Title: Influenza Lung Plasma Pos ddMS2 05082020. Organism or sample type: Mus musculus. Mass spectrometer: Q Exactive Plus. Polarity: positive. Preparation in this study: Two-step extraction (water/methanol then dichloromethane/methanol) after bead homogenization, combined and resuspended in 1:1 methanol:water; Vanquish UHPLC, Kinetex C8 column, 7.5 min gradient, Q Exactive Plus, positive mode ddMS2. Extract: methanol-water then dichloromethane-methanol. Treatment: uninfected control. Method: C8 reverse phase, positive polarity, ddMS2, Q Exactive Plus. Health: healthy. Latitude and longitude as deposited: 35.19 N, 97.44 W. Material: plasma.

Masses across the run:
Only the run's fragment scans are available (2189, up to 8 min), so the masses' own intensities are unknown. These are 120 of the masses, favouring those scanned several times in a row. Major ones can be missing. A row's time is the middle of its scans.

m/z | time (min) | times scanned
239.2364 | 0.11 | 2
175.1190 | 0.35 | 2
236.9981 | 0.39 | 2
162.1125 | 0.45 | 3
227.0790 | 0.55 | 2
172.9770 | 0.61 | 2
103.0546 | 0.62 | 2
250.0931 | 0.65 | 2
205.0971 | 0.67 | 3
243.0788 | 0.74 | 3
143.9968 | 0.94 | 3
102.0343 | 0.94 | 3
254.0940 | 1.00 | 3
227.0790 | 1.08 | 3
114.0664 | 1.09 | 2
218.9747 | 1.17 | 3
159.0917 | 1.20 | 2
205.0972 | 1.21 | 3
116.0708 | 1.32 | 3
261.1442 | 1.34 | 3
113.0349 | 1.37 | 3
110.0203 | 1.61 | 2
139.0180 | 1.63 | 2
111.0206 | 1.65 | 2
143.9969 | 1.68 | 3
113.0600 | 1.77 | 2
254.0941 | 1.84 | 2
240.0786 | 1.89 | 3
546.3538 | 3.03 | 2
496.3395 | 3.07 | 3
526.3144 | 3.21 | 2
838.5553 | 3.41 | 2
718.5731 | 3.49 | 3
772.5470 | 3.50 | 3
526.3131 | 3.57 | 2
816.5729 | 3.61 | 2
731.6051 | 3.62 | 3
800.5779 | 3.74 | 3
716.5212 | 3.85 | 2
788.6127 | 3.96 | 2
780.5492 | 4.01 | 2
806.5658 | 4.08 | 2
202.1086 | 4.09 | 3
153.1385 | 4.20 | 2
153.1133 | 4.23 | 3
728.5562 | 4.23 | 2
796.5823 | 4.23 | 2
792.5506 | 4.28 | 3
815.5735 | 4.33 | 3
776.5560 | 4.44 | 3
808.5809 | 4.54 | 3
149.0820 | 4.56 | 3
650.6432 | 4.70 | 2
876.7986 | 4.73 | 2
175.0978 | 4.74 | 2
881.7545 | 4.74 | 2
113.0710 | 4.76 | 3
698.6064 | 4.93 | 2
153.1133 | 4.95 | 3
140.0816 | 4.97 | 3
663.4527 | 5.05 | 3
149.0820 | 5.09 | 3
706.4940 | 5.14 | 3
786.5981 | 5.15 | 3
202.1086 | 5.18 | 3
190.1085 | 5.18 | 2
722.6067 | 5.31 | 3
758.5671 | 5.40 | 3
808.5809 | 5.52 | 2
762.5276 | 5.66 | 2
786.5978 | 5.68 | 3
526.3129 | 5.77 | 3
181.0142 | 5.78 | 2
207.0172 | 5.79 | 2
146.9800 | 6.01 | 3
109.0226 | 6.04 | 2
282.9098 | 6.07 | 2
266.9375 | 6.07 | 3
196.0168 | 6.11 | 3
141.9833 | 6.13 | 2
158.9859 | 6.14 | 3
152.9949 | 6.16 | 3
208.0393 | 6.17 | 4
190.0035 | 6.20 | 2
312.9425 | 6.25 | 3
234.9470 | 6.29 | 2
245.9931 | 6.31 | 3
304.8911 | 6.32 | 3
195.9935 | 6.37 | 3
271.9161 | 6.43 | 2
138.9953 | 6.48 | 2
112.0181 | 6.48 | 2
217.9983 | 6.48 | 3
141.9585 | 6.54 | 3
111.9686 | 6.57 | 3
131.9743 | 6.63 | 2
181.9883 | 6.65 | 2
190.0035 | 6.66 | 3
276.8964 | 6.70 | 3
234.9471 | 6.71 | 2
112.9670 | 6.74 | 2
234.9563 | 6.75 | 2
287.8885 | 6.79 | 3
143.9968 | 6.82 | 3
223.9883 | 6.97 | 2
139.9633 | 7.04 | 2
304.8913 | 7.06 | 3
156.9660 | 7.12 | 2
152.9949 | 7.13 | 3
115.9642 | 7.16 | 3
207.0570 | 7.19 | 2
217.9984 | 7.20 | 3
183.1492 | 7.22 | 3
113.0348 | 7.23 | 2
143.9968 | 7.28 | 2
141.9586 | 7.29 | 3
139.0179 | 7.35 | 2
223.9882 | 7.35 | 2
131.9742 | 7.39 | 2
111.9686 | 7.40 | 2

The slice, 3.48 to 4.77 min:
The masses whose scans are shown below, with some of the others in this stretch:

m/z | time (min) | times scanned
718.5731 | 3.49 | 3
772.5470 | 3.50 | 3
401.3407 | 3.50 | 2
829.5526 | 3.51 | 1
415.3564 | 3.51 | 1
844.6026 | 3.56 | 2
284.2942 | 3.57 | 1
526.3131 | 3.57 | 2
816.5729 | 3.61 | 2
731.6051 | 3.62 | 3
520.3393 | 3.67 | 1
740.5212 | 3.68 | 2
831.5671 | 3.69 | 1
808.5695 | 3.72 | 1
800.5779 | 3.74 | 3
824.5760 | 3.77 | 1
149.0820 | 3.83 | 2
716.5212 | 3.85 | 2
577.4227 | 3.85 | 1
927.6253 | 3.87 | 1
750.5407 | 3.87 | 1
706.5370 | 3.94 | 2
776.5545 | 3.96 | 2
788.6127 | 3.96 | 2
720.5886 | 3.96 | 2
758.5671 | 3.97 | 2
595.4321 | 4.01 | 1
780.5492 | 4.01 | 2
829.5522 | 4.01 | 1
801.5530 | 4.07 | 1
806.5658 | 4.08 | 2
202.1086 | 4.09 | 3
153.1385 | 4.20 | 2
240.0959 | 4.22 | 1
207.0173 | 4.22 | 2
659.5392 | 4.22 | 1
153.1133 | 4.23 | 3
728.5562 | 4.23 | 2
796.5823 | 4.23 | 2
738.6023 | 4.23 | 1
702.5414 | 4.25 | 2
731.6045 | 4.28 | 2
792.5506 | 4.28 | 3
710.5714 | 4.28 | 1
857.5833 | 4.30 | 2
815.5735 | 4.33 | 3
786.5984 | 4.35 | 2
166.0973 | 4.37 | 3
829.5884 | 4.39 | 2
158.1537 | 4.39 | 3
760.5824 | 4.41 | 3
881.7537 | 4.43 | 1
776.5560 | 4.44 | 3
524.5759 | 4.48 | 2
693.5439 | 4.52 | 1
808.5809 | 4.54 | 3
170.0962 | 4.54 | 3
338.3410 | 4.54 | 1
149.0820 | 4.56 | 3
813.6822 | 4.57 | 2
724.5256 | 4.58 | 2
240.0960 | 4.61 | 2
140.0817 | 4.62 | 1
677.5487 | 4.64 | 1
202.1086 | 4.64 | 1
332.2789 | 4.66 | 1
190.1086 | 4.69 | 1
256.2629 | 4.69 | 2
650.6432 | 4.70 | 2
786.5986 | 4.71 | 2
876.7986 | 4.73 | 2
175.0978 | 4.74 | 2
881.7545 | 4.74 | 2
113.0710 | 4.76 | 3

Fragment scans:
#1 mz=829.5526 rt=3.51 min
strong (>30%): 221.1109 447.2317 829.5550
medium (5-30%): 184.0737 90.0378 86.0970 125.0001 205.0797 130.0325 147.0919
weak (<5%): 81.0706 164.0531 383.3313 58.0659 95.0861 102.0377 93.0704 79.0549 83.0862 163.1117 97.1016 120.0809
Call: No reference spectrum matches. No formula scored well. Fragments with one fitting formula: 147.0919 C9H11N2+, 86.0970 C5H12N+.

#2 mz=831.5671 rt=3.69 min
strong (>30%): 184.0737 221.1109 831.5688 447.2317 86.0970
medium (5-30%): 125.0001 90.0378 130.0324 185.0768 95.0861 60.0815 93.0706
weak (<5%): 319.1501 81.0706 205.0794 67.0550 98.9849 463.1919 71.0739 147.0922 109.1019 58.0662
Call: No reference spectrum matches. No formula scored well. Fragments with one fitting formula: 95.0861 C7H11+, 93.0706 C7H9+, 86.0970 C5H12N+, 60.0815 C3H10N+.

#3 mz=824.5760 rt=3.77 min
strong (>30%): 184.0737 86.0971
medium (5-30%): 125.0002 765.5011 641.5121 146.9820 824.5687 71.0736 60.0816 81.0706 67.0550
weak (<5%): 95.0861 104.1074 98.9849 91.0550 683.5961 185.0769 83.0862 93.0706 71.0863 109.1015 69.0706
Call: Probably PC 38:5;O, C46H82NO9P, as [M+H]+. A better scan would help confirm this.
Peak formulas, by exact mass:
- m/z 60.0816 C3H10N+
- m/z 67.0550 C5H7+
- m/z 81.0706 C6H9+
- m/z 86.0971 C5H12N+
- m/z 95.0861 C7H11+
- m/z 125.0002 C2H6O4P+
- m/z 184.0737 C5H15NO4P+

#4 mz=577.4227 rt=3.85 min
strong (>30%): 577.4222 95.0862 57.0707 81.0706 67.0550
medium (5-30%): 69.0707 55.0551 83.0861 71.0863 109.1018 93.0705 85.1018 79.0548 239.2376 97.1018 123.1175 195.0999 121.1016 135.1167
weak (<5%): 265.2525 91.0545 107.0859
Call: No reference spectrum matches. Ranked ion formulas (unconfirmed): C38H57O4+ 0.13. Fragments with one fitting formula: 135.1167 C10H15+, 123.1175 C9H15+, 121.1016 C9H13+, 109.1018 C8H13+, 107.0859 C8H11+, 97.1018 C7H13+, 95.0862 C7H11+, 93.0705 C7H9+, 91.0545 C7H7+, 85.1018 C6H13+, 83.0861 C6H11+, 81.0706 C6H9+, 79.0548 C6H7+, 71.0863 C5H11+, 69.0707 C5H9+, 67.0550 C5H7+, 57.0707 C4H9+, 55.0551 C4H7+.

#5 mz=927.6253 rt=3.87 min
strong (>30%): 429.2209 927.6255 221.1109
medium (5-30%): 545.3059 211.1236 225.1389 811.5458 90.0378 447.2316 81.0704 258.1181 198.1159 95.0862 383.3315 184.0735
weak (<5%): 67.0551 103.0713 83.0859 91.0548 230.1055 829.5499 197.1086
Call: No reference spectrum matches. No formula scored well. Fragments with one fitting formula: 95.0862 C7H11+, 81.0704 C6H9+.

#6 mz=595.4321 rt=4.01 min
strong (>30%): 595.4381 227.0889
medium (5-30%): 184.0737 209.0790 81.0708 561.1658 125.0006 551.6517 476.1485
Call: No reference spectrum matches. Ranked ion formulas (unconfirmed): C36H60NaO5+ 0.12. Fragments with one fitting formula: 81.0708 C6H9+.

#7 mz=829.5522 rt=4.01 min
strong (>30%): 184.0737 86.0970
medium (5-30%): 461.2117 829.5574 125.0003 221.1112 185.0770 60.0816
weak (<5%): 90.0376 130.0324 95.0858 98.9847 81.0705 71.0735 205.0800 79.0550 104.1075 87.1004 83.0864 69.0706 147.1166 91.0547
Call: Best ion formula, uncertain: C46H80NNaO8P+. Likely class: Glycerophospholipids. The selected precursor is its M+1 isotope peak.

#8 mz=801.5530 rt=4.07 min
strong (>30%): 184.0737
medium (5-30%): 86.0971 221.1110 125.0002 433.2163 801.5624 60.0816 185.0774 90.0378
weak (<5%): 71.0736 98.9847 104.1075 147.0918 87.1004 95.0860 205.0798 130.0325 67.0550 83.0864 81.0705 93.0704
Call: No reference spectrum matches. No formula scored well. Fragments with one fitting formula: 86.0971 C5H12N+, 60.0816 C3H10N+.

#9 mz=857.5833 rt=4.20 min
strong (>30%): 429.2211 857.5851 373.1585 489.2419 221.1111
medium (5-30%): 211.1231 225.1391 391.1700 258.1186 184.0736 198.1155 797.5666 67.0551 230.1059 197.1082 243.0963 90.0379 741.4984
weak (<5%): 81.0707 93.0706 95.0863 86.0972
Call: Probably PC 40:6, C48H84NO8P, as [M+Na]+. The selected precursor is its M+1 isotope peak.

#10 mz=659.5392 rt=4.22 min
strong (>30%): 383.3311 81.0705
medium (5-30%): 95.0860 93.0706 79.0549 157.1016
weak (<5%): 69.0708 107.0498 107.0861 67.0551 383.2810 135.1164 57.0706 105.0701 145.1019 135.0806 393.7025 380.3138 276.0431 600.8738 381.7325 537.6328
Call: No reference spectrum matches. Ranked ion formulas (unconfirmed): C45H71O3+ 0.65. Under C45H71O3+: assigned product ions: 383.3311 C27H43O+, 157.1016 C12H13+, 107.0861 C8H11+, 107.0498 C7H7O+, 95.0860 C7H11+, 93.0706 C7H9+, 81.0705 C6H9+, 79.0549 C6H7+, 69.0708 C5H9+, 67.0551 C5H7+.

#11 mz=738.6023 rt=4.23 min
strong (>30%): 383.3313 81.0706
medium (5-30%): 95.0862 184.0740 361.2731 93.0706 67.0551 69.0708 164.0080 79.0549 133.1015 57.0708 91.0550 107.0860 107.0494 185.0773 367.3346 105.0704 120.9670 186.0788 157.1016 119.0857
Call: Best ion formula, uncertain: C47H80NO5+.
Peak formulas, by exact mass:
- m/z 57.0708 C4H9+
- m/z 67.0551 C5H7+
- m/z 69.0708 C5H9+
- m/z 79.0549 C6H7+
- m/z 81.0706 C6H9+
- m/z 91.0550 C7H7+
- m/z 93.0706 C7H9+
- m/z 95.0862 C7H11+
- m/z 105.0704 C8H9+
- m/z 107.0494 C7H7O+
- m/z 107.0860 C8H11+
- m/z 119.0857 C9H11+
- m/z 133.1015 C10H13+
- m/z 157.1016 C12H13+
- m/z 383.3313 C27H43O+

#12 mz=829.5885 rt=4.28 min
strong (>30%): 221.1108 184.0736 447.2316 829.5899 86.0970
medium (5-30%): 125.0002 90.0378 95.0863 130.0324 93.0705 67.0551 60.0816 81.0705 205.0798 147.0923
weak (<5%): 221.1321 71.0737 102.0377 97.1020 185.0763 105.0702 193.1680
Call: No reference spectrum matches. No formula scored well. Fragments with one fitting formula: 147.0923 C9H11N2+, 95.0863 C7H11+, 93.0705 C7H9+, 86.0970 C5H12N+, 81.0705 C6H9+, 67.0551 C5H7+, 60.0816 C3H10N+.

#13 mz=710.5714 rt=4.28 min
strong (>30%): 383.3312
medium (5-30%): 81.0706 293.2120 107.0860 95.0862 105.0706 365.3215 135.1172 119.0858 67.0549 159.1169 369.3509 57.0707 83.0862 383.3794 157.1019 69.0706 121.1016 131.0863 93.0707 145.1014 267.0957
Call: Best ion formula, uncertain: C45H76NO5+.
Peak formulas, by exact mass:
- m/z 57.0707 C4H9+
- m/z 67.0549 C5H7+
- m/z 69.0706 C5H9+
- m/z 81.0706 C6H9+
- m/z 83.0862 C6H11+
- m/z 93.0707 C7H9+
- m/z 95.0862 C7H11+
- m/z 105.0706 C8H9+
- m/z 107.0860 C8H11+
- m/z 119.0858 C9H11+
- m/z 121.1016 C9H13+
- m/z 131.0863 C10H11+
- m/z 135.1172 C10H15+
- m/z 145.1014 C11H13+
- m/z 157.1019 C12H13+
- m/z 159.1169 C12H15+
- m/z 293.2120 C18H29O3+
- m/z 365.3215 C27H41+
- m/z 383.3312 C27H43O+

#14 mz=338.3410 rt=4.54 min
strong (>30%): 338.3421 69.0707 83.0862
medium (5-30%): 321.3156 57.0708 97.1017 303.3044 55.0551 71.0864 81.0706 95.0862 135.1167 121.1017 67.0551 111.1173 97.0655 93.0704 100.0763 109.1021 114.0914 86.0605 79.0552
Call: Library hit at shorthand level: FA 22:1 amide | C22H43NO | [M+H]+. Double-bond position and branching are not determined. (fatty acid amide).
Peak formulas, by exact mass:
- m/z 55.0551 C4H7+
- m/z 57.0708 C4H9+
- m/z 67.0551 C5H7+
- m/z 69.0707 C5H9+
- m/z 71.0864 C5H11+
- m/z 79.0552 C6H7+
- m/z 81.0706 C6H9+
- m/z 83.0862 C6H11+
- m/z 86.0605 C4H8NO+
- m/z 93.0704 C7H9+
- m/z 95.0862 C7H11+
- m/z 97.0655 C6H9O+
- m/z 97.1017 C7H13+
- m/z 100.0763 C5H10NO+
- m/z 109.1021 C8H13+
- m/z 111.1173 C8H15+
- m/z 114.0914 C6H12NO+
- m/z 121.1017 C9H13+
- m/z 135.1167 C10H15+
- m/z 321.3156 C22H41O+ (loss of NH3)
- m/z 338.3421 C22H44NO+ (precursor)

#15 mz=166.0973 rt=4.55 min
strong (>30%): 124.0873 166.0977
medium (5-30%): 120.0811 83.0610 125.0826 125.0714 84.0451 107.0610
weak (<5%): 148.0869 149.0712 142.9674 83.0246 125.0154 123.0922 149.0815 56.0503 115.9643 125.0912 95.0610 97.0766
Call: Ion C8H12N3O+, likely [M+H]+ of C8H11N3O; structure open.
Peak formulas, by exact mass:
- m/z 83.0610 C4H7N2+ (loss of C4H5NO)
- m/z 84.0451 C4H6NO+ (loss of C4H6N2)
- m/z 107.0610 C6H7N2+ (loss of C2H5NO)
- m/z 124.0873 C6H10N3+ (loss of C2H2O)
- m/z 125.0714 C6H9N2O+ (loss of C2H3N)
- m/z 166.0977 C8H12N3O+ (precursor)
Chance of each structure for C8H11N3O [M+H]+:
- N-(2,5-dimethylpyrimidin-4-yl)acetamide, CC(=O)Nc1nc(C)ncc1C (in silico) 0.09
- CC(=O)Nc1cnc(C)nc1C (in silico) 0.04
- CC(=O)Nc1nc(C)cnc1C (in silico) 0.04
- other 0.83

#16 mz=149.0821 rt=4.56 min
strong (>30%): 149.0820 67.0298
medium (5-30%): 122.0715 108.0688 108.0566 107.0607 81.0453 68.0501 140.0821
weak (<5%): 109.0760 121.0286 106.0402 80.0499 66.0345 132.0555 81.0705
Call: The ion is C7H9N4+.
Peak formulas, by exact mass:
- m/z 67.0298 C3H3N2+ (loss of C4H6N2)
- m/z 68.0501 C4H6N+ (loss of C3H3N3)
- m/z 80.0499 C5H6N+ (loss of C2H3N3)
- m/z 81.0453 C4H5N2+ (loss of C3H4N2)
- m/z 106.0402 C5H4N3+ (loss of C2H5N)
- m/z 107.0607 C6H7N2+ (loss of CH2N2)
- m/z 108.0566 C5H6N3+ (loss of C2H3N)
- m/z 108.0688 C6H8N2+•
- m/z 109.0760 C6H9N2+ (loss of CN2)
- m/z 122.0715 C6H8N3+ (loss of HCN)
- m/z 149.0820 C7H9N4+ (precursor)

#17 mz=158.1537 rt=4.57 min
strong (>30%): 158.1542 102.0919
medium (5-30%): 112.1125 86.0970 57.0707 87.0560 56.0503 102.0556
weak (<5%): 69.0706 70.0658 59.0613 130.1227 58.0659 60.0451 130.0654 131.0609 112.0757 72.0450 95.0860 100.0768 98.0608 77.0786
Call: Ion C9H20NO+, likely [M+H]+ of C9H19NO; structure open.
Peak formulas, by exact mass:
- m/z 56.0503 C3H6N+ (loss of C6H14O)
- m/z 57.0707 C4H9+ (loss of C5H11NO)
- m/z 58.0659 C3H8N+ (loss of C6H12O)
- m/z 60.0451 C2H6NO+ (loss of C7H14)
- m/z 69.0706 C5H9+ (loss of C4H11NO)
- m/z 70.0658 C4H8N+ (loss of C5H12O)
- m/z 86.0970 C5H12N+ (loss of C4H8O)
- m/z 102.0919 C5H12NO+ (loss of C4H8)
- m/z 112.1125 C7H14N+ (loss of C2H6O)
- m/z 130.1227 C7H16NO+ (loss of C2H4)
- m/z 158.1542 C9H20NO+ (precursor)

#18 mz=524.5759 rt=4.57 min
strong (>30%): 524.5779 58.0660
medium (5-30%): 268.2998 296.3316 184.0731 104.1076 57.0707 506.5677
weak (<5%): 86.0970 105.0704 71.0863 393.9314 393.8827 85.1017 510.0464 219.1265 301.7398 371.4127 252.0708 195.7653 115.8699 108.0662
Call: The ion is C35H74NO+.
Peak formulas, by exact mass:
- m/z 57.0707 C4H9+
- m/z 58.0660 C3H8N+
- m/z 71.0863 C5H11+
- m/z 86.0970 C5H12N+
- m/z 104.1076 C5H14NO+
- m/z 268.2998 C18H38N+
- m/z 296.3316 C20H42N+
- m/z 506.5677 C35H72N+ (loss of H2O)
- m/z 524.5779 C35H74NO+ (precursor)

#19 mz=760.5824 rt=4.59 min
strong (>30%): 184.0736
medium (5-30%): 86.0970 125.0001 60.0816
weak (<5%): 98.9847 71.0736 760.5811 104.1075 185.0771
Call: [M+H]+ of PC 34:1, C42H82NO8P (rule-based lipid annotation).
Peak formulas, by exact mass:
- m/z 60.0816 C3H10N+
- m/z 86.0970 C5H12N+
- m/z 125.0001 C2H6O4P+
- m/z 184.0736 C5H15NO4P+
- m/z 760.5811 C42H83NO8P+ (precursor)

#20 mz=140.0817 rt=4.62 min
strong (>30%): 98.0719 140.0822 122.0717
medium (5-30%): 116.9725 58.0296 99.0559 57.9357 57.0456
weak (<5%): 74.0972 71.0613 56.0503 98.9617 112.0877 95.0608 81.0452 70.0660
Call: The ion is C6H10N3O+.
Peak formulas, by exact mass:
- m/z 57.0456 C2H5N2+ (loss of C4H5NO)
- m/z 58.0296 C2H4NO+ (loss of C4H6N2)
- m/z 98.0719 C4H8N3+ (loss of C2H2O)
- m/z 99.0559 C4H7N2O+ (loss of C2H3N)
- m/z 122.0717 C6H8N3+ (loss of H2O)
- m/z 140.0822 C6H10N3O+ (precursor)

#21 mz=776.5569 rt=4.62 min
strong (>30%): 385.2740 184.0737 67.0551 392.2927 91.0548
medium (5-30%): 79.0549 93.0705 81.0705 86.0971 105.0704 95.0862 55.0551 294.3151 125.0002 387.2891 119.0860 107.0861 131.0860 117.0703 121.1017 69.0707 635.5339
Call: The ion is C45H79NO7P+. Likely class: Glycerophospholipids.
Peak formulas, by exact mass:
- m/z 55.0551 C4H7+
- m/z 67.0551 C5H7+
- m/z 69.0707 C5H9+
- m/z 79.0549 C6H7+
- m/z 81.0705 C6H9+
- m/z 86.0971 C5H12N+
- m/z 91.0548 C7H7+
- m/z 93.0705 C7H9+
- m/z 95.0862 C7H11+
- m/z 105.0704 C8H9+
- m/z 107.0861 C8H11+
- m/z 117.0703 C9H9+
- m/z 119.0860 C9H11+
- m/z 121.1017 C9H13+
- m/z 125.0002 C2H6O4P+
- m/z 131.0860 C10H11+
- m/z 184.0737 C5H15NO4P+
- m/z 392.2927 C20H43NO4P+

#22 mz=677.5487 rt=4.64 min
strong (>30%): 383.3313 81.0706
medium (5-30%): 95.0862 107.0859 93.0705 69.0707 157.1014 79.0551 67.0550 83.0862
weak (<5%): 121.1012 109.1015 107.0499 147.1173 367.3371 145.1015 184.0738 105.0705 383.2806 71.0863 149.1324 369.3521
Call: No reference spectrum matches. Ranked ion formulas (unconfirmed): C45H73O4+ 0.67. Top candidate: [M+H]+ of C45H72O4. Under C45H73O4+: peaks explained: 383.3313 C27H43O+, 367.3371 C27H43+, 157.1014 C12H13+, 147.1173 C11H15+, 121.1012 C9H13+, 109.1015 C8H13+, 107.0859 C8H11+, 107.0499 C7H7O+, 95.0862 C7H11+, 93.0705 C7H9+, 83.0862 C6H11+, 81.0706 C6H9+, 79.0551 C6H7+, 69.0707 C5H9+, 67.0550 C5H7+.

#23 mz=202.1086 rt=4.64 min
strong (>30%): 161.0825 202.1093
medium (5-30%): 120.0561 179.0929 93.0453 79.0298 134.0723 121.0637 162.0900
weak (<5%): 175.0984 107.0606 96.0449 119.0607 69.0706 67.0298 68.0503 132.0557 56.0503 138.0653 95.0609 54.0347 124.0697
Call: The ion is C10H12N5+.
Peak formulas, by exact mass:
- m/z 79.0298 C4H3N2+ (loss of C6H9N3)
- m/z 93.0453 C5H5N2+ (loss of C5H7N3)
- m/z 120.0561 C6H6N3+ (loss of C4H6N2)
- m/z 134.0723 C7H8N3+ (loss of C3H4N2)
- m/z 161.0825 C8H9N4+ (loss of C2H3N)
- m/z 202.1093 C10H12N5+ (precursor)

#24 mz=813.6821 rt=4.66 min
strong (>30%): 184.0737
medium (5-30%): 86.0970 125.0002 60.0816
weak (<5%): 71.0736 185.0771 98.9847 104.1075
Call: Level 3: SM 42:2;O2 | C47H93N2O6P | [M+H]+.
Peak formulas, by exact mass:
- m/z 60.0816 C3H10N+
- m/z 86.0970 C5H12N+
- m/z 125.0002 C2H6O4P+
- m/z 184.0737 C5H15NO4P+

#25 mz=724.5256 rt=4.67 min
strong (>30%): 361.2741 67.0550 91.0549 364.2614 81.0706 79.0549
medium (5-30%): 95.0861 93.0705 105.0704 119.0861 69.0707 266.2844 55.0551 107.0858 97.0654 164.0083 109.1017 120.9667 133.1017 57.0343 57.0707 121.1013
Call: [M+H]+ of PE O-36:5, C41H74NO7P.
Peak formulas, by exact mass:
- m/z 55.0551 C4H7+
- m/z 57.0343 C3H5O+
- m/z 57.0707 C4H9+
- m/z 67.0550 C5H7+
- m/z 69.0707 C5H9+
- m/z 79.0549 C6H7+
- m/z 81.0706 C6H9+
- m/z 91.0549 C7H7+
- m/z 93.0705 C7H9+
- m/z 95.0861 C7H11+
- m/z 97.0654 C6H9O+
- m/z 105.0704 C8H9+
- m/z 107.0858 C8H11+
- m/z 109.1017 C8H13+
- m/z 119.0861 C9H11+
- m/z 121.1013 C9H13+
- m/z 133.1017 C10H13+
- m/z 266.2844 C18H36N+
- m/z 361.2741 C23H37O3+
- m/z 364.2614 C18H39NO4P+

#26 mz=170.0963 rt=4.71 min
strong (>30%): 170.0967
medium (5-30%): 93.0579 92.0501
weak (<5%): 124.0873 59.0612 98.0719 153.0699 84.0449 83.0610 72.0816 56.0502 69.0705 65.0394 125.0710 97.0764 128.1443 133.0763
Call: The ion is C12H12N+. Likely class: Benzene and substituted derivatives.
Peak formulas, by exact mass:
- m/z 56.0502 C3H6N+ (loss of C9H6)
- m/z 92.0501 C6H6N+ (loss of C6H6)
- m/z 93.0579 C6H7N+•
- m/z 153.0699 C12H9+ (loss of NH3)
- m/z 170.0967 C12H12N+ (precursor)

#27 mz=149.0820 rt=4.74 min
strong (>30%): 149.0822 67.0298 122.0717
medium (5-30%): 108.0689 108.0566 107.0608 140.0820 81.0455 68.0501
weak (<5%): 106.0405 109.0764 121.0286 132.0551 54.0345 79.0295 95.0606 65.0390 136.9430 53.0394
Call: The ion is C7H9N4+.
Peak formulas, by exact mass:
- m/z 67.0298 C3H3N2+ (loss of C4H6N2)
- m/z 68.0501 C4H6N+ (loss of C3H3N3)
- m/z 81.0455 C4H5N2+ (loss of C3H4N2)
- m/z 106.0405 C5H4N3+ (loss of C2H5N)
- m/z 107.0608 C6H7N2+ (loss of CH2N2)
- m/z 108.0566 C5H6N3+ (loss of C2H3N)
- m/z 108.0689 C6H8N2+•
- m/z 109.0764 C6H9N2+ (loss of CN2)
- m/z 122.0717 C6H8N3+ (loss of HCN)
- m/z 149.0822 C7H9N4+ (precursor)

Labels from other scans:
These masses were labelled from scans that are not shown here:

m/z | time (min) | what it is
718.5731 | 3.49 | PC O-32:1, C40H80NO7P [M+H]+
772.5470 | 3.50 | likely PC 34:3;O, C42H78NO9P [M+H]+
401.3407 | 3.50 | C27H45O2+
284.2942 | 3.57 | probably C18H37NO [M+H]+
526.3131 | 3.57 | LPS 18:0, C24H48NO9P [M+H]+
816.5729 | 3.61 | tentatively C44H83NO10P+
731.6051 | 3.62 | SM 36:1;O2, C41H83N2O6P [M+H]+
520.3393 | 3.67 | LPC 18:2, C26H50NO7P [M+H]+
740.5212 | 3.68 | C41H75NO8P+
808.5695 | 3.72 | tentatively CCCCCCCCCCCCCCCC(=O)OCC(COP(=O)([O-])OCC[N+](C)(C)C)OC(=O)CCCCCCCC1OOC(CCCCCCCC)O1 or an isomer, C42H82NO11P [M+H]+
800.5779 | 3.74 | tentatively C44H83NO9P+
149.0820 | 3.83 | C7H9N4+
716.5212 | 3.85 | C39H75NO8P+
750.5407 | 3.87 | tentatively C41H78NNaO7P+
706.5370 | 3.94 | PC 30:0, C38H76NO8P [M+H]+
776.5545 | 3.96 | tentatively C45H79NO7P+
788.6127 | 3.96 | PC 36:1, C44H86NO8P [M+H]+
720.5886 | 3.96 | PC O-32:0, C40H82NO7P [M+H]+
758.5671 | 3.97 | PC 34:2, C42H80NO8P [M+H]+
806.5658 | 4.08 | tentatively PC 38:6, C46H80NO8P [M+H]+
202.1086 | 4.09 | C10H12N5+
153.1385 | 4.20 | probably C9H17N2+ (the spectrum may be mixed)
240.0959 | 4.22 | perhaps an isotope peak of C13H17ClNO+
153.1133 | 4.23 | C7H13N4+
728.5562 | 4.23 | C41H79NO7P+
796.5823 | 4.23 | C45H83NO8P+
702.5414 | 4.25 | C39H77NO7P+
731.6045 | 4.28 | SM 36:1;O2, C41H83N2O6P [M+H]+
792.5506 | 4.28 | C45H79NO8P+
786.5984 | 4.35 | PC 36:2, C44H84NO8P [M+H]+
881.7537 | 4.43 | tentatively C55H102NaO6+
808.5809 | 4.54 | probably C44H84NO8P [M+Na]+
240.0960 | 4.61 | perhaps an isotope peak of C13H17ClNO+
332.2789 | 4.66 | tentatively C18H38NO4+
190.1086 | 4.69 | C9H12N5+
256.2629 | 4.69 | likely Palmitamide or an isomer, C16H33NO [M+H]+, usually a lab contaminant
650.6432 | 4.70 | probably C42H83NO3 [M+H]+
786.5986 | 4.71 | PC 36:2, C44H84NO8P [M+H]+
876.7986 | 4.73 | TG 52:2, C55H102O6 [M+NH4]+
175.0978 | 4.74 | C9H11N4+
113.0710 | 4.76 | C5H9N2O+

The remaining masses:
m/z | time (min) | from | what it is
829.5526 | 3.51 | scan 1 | unassigned
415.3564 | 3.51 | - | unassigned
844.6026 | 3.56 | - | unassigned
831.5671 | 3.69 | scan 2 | unassigned
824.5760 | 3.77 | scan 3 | likely PC 38:5;O, C46H82NO9P [M+H]+
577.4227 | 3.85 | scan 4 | unassigned
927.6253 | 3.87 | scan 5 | unassigned
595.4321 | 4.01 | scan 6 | unassigned
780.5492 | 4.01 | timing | probably [M+Na]+ of the molecule that gives 758.5671 (PC 34:2)
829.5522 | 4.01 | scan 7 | perhaps an isotope peak of C46H80NNaO8P+
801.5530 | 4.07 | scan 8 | unassigned
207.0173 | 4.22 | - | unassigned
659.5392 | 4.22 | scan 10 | unassigned
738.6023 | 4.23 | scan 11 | tentatively C47H80NO5+
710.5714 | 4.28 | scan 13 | tentatively C45H76NO5+
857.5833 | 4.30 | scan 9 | perhaps an isotope peak of C48H84NNaO8P+
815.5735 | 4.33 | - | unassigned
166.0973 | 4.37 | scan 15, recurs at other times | probably C8H11N3O [M+H]+ (perhaps background, or a peak's tail)
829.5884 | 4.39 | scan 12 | unassigned
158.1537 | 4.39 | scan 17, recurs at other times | probably C9H19NO [M+H]+ (perhaps background, or a peak's tail)
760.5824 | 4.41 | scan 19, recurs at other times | PC 34:1, C42H82NO8P [M+H]+ (perhaps background, or a peak's tail)
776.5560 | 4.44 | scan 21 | C45H79NO7P+
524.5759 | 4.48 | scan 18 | C35H74NO+
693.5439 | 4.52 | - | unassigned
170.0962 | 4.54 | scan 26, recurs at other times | C12H12N+ (perhaps background, or a peak's tail)
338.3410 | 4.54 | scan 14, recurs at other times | putatively FA 22:1 amide, C22H43NO [M+H]+, usually a lab contaminant (perhaps background, or a peak's tail)
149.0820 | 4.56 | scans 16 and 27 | C7H9N4+
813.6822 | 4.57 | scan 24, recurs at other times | SM 42:2;O2, C47H93N2O6P [M+H]+ (perhaps background, or a peak's tail)
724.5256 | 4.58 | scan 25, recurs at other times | PE O-36:5, C41H74NO7P [M+H]+ (perhaps background, or a peak's tail)
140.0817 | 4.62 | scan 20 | C6H10N3O+
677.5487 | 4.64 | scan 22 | unassigned
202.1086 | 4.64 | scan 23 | C10H12N5+
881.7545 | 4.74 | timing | probably [M+Na]+ of the molecule that gives 876.7986 (TG 52:2)

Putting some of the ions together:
- At 3.97 min, 2 masses probably come from one molecule, PC 34:2 (C42H80NO8P): 758.5671 [M+H]+ and 780.5492 [M+Na]+.
- At 4.73 min, 2 masses probably come from one molecule, TG 52:2 (C55H102O6): 876.7986 [M+NH4]+ and 881.7545 [M+Na]+.